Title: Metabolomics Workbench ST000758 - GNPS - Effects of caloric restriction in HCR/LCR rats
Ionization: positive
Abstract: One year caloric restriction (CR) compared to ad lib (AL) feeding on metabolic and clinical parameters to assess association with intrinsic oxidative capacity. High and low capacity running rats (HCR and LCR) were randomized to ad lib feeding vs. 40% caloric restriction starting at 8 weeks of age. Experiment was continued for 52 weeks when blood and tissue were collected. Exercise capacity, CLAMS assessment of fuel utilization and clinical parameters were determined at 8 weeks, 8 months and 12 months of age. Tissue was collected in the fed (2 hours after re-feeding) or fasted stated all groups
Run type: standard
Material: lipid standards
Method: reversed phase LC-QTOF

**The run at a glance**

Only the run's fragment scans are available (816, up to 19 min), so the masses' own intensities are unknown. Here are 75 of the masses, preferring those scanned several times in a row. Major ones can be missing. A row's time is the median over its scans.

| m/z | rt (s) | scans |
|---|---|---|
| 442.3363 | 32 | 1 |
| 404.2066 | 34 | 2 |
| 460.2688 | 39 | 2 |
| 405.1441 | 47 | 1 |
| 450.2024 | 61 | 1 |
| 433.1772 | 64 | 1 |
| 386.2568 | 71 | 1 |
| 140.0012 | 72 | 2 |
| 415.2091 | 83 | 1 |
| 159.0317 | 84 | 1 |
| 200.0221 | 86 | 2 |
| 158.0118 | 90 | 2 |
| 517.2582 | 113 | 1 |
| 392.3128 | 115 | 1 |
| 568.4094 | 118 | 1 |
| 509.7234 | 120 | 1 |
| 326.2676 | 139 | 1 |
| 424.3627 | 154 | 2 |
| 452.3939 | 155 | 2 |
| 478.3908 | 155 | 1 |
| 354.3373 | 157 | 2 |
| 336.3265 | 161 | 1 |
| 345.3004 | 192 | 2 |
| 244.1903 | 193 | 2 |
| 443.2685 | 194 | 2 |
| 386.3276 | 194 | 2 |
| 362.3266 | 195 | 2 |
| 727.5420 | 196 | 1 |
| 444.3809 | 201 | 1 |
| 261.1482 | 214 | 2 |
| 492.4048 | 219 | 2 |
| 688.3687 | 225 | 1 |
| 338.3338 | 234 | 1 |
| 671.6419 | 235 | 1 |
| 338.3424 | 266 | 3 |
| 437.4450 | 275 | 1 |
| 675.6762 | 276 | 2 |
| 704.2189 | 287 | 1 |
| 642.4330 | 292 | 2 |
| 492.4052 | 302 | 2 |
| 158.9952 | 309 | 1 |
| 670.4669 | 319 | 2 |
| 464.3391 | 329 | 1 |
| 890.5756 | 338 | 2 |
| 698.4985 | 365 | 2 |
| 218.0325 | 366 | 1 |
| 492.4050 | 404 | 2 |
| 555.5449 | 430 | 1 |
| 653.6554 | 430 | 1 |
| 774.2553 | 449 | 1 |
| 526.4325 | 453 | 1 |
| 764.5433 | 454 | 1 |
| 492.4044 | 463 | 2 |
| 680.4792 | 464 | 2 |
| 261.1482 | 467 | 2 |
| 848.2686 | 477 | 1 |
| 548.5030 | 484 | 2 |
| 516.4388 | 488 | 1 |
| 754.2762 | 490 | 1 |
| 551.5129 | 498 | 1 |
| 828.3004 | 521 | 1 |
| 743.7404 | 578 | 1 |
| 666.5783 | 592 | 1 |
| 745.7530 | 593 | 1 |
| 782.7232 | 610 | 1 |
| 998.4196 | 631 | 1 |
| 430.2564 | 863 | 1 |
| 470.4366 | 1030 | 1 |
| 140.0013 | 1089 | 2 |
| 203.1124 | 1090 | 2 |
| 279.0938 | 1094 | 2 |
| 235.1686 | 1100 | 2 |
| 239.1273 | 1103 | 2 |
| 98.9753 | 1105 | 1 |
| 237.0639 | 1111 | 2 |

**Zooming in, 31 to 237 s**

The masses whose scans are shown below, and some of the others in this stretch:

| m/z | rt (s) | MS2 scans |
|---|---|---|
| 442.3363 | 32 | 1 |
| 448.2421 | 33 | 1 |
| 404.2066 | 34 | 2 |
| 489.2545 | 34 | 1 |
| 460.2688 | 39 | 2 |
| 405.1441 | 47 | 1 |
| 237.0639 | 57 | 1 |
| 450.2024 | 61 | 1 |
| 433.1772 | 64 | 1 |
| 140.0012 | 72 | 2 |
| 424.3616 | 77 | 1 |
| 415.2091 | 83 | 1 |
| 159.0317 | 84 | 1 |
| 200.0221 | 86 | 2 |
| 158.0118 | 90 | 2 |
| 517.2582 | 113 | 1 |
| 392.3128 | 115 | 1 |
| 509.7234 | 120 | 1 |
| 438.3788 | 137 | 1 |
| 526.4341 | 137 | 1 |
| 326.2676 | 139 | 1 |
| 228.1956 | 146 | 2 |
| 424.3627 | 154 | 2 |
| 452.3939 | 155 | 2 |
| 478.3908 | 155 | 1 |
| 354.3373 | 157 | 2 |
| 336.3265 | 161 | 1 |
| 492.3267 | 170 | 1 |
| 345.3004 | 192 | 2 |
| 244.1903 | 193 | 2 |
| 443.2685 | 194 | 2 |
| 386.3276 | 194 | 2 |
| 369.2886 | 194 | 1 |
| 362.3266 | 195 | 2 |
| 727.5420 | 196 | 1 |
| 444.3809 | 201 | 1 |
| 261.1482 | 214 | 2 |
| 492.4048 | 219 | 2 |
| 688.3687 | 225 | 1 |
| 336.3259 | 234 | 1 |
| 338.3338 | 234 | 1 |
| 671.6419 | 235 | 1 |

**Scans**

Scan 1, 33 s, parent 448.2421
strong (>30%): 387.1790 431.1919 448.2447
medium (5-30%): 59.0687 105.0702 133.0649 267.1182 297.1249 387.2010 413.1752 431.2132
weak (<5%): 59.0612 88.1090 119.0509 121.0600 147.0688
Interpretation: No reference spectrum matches. Formula: undetermined. Precursor loses NH3 to 431.2132. Low-mass fragments fit 105.0702 C8H9+, 59.0612 C2H7N2+.

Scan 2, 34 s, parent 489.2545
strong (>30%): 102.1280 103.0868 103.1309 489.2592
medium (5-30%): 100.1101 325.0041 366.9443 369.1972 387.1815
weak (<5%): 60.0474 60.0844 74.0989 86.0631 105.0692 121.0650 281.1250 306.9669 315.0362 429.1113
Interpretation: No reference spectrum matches. Formula: undetermined. Low-mass fragments fit 103.0868 C4H11N2O+, 102.1280 C6H16N+.

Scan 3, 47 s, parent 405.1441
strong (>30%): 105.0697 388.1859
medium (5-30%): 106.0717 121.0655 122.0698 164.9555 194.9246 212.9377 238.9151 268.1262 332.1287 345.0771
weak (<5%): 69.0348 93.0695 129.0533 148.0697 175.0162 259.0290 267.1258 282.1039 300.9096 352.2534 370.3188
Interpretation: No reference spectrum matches. Formula: undetermined. Low-mass fragments fit 121.0655 C8H9O+, 105.0697 C8H9+.

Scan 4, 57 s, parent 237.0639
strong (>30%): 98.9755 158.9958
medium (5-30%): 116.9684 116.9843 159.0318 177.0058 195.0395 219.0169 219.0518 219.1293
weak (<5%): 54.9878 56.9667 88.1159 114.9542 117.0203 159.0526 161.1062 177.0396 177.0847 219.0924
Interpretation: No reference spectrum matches. Tentative formulas, best first: C7H14N2O5P+ 0.11.

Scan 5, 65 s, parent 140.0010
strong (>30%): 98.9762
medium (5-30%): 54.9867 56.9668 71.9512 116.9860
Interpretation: Reads as inorganic or metal-containing ion. Confidence 0.80.

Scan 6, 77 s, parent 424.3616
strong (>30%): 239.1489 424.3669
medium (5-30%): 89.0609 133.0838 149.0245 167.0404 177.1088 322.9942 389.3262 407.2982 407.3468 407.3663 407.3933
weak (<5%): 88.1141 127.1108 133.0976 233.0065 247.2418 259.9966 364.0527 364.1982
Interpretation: Likely Laureth-5, CCCCCCCCCCCCOCCOCCOCCOCCOCCO or a close isomer (C22H46O6, [M+NH4]+). Confidence 0.71.
Peak formulas, by exact mass:
  m/z 127.1108 C8H15O+
  m/z 239.1489 C10H23O6+
  m/z 389.3262 C22H45O5+
  m/z 424.3669 precursor

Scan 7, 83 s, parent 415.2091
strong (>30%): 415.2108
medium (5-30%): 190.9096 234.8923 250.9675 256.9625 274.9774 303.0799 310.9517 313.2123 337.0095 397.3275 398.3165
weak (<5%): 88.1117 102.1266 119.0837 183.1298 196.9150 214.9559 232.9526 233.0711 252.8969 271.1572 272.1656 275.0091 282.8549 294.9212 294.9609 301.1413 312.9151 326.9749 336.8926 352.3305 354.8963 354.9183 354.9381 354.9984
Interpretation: Best ion formula, uncertain: C22H32NaO6+.

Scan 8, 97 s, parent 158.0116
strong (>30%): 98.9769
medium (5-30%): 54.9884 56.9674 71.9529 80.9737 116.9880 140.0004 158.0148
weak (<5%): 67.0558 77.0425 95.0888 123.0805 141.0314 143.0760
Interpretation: Reads as inorganic or metal-containing ion. Confidence 0.80.

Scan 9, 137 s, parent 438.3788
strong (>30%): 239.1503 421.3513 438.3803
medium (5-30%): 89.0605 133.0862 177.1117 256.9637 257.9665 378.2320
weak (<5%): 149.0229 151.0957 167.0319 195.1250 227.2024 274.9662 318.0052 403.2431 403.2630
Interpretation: Likely formula C23H48O6 ([M+NH4]+, ion C23H52NO6+). Confidence 0.96. Class: Organooxygen compounds.
Ranked candidates for C23H48O6 [M+NH4]+:
  2-[2-[2-[2-(2-tridecoxyethoxy)ethoxy]ethoxy]ethoxy]ethanol, CCCCCCCCCCCCCOCCOCCOCCOCCOCCO, p=0.20
  CCCCCCCCCCCC(C)OCCOCCOCCOCCOCCO (in silico), p=0.08
  CC(C)CC(C)CCCC(C)CCOCCOCCOCCOCCOCCO, p=0.03
  none of these, p=0.69
Peak formulas, by exact mass:
  m/z 239.1503 C10H23O6+
  m/z 421.3513 C23H49O6+
  m/z 438.3803 precursor

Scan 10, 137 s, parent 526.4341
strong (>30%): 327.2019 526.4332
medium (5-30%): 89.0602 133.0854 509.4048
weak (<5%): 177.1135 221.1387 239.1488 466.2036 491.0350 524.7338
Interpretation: Likely formula C27H56O8 ([M+NH4]+, ion C27H60NO8+). Confidence 0.91. Class: Organooxygen compounds.
Peak formulas, by exact mass:
  m/z 239.1488 C10H23O6+
  m/z 327.2019 C14H31O8+
  m/z 509.4048 C27H57O8+
  m/z 526.4332 precursor

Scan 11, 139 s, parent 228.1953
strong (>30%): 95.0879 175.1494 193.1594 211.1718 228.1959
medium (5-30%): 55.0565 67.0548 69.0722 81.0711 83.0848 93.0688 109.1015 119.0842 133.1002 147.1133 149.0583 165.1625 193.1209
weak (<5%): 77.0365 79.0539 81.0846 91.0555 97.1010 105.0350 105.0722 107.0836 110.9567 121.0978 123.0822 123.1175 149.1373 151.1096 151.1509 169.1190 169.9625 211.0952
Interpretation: The ion is C13H26NO2+. Confidence 1.00. Class: Fatty Acyls.
Peak formulas, by exact mass:
  m/z 67.0548 C5H7+
  m/z 79.0539 C6H7+
  m/z 81.0711 C6H9+
  m/z 83.0848 C6H11+
  m/z 93.0688 C7H9+
  m/z 97.1010 C7H13+
  m/z 109.1015 C8H13+
  m/z 123.1175 C9H15+
  m/z 133.1002 C10H13+
  m/z 175.1494 C13H19+
  m/z 193.1594 C13H21O+
  m/z 228.1959 precursor

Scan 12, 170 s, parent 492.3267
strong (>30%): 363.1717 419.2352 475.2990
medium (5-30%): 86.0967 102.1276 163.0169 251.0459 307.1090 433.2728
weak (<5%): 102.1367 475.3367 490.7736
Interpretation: Likely formula C28H43O4P ([M+NH4]+, ion C28H47NO4P+). Confidence 0.93.
Ranked candidates for C28H43O4P [M+NH4]+:
  bis(2,4-ditert-butylphenyl) hydrogen phosphate, CC(C)(C)c1ccc(OP(=O)(O)Oc2ccc(C(C)(C)C)cc2C(C)(C)C)c(C(C)(C)C)c1, p=0.62
  none of these, p=0.38
Peak formulas, by exact mass:
  m/z 251.0459 C12H12O4P+
  m/z 307.1090 C16H20O4P+
  m/z 363.1717 C20H28O4P+
  m/z 419.2352 C24H36O4P+
  m/z 475.2990 C28H44O4P+

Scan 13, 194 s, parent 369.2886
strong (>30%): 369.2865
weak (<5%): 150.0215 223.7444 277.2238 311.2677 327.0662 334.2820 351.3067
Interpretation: Best ion formula, uncertain: C20H43NaO2P+. Another ion of the same compound would help confirm this.

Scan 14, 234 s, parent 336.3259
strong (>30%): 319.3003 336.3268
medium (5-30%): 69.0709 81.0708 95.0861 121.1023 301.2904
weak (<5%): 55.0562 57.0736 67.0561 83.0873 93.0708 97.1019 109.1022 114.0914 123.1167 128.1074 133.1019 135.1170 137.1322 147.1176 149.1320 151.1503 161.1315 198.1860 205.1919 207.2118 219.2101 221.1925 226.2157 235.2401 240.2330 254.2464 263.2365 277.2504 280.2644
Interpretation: The ion is C22H42NO+. Confidence 0.99.
Peak formulas, by exact mass:
  m/z 69.0709 C5H9+
  m/z 81.0708 C6H9+
  m/z 93.0708 C7H9+
  m/z 95.0861 C7H11+
  m/z 97.1019 C7H13+
  m/z 109.1022 C8H13+
  m/z 121.1023 C9H13+
  m/z 123.1167 C9H15+
  m/z 133.1019 C10H13+
  m/z 135.1170 C10H15+
  m/z 149.1320 C11H17+
  m/z 161.1315 C12H17+
  m/z 198.1860 C12H24NO+
  m/z 207.2118 C15H27+
  m/z 219.2101 C16H27+
  m/z 240.2330 C15H30NO+
  m/z 254.2464 C16H32NO+
  m/z 301.2904 C22H37+
  m/z 319.3003 C22H39O+
  m/z 336.3268 precursor

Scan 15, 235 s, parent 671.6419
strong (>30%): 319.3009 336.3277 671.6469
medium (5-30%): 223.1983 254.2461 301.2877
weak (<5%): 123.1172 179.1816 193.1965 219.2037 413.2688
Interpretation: The ion is C44H83N2O2+. Confidence 0.98.
Peak formulas, by exact mass:
  m/z 254.2461 C16H32NO+
  m/z 301.2877 C22H37+
  m/z 319.3009 C22H39O+
  m/z 336.3277 C22H42NO+
  m/z 671.6469 precursor

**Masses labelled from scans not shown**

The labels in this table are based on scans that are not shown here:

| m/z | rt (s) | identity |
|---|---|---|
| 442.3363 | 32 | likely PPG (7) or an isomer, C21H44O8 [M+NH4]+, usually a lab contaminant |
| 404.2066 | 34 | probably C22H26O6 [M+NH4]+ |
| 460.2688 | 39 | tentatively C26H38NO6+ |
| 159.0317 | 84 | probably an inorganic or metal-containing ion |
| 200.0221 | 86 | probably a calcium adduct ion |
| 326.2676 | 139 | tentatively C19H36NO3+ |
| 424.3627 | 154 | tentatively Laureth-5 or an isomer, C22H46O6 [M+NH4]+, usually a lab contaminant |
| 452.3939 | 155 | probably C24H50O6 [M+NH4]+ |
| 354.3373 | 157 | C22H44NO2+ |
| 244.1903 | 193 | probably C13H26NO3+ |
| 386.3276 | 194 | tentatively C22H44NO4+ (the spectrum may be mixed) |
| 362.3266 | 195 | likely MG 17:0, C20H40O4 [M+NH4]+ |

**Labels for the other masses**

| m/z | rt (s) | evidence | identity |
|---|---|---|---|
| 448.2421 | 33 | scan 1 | not assigned |
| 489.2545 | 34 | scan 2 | not assigned |
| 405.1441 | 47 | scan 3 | not assigned |
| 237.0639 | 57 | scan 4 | not assigned |
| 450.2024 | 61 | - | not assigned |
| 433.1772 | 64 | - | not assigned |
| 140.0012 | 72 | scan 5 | probably an inorganic or metal-containing ion |
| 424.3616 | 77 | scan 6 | likely Laureth-5 or an isomer, C22H46O6 [M+NH4]+, usually a lab contaminant |
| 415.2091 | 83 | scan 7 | tentatively C22H32NaO6+ |
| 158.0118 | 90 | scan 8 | probably an inorganic or metal-containing ion |
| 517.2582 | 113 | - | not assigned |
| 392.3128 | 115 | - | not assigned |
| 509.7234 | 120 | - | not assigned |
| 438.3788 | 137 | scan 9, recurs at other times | probably C23H48O6 [M+NH4]+ (perhaps background, or a peak's tail) |
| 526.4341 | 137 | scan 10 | probably C27H56O8 [M+NH4]+ |
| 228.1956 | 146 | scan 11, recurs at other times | C13H26NO2+ (perhaps background, or a peak's tail) |
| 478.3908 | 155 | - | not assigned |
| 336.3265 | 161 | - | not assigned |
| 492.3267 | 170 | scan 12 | probably C28H43O4P [M+NH4]+ |
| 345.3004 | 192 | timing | probably [M+H]+ of the molecule that gives 362.3266 (likely MG 17:0) |
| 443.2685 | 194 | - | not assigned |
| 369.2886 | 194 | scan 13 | tentatively C20H43NaO2P+ |
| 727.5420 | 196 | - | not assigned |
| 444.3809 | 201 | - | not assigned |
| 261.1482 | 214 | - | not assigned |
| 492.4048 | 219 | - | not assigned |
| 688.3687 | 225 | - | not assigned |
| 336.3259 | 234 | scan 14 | C22H42NO+ |
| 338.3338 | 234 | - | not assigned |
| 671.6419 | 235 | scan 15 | C44H83N2O2+ |

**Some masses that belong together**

- At 195 s, 2 masses probably come from one molecule, likely MG 17:0 (C20H40O4): 362.3266 [M+NH4]+ and 345.3004 [M+H]+.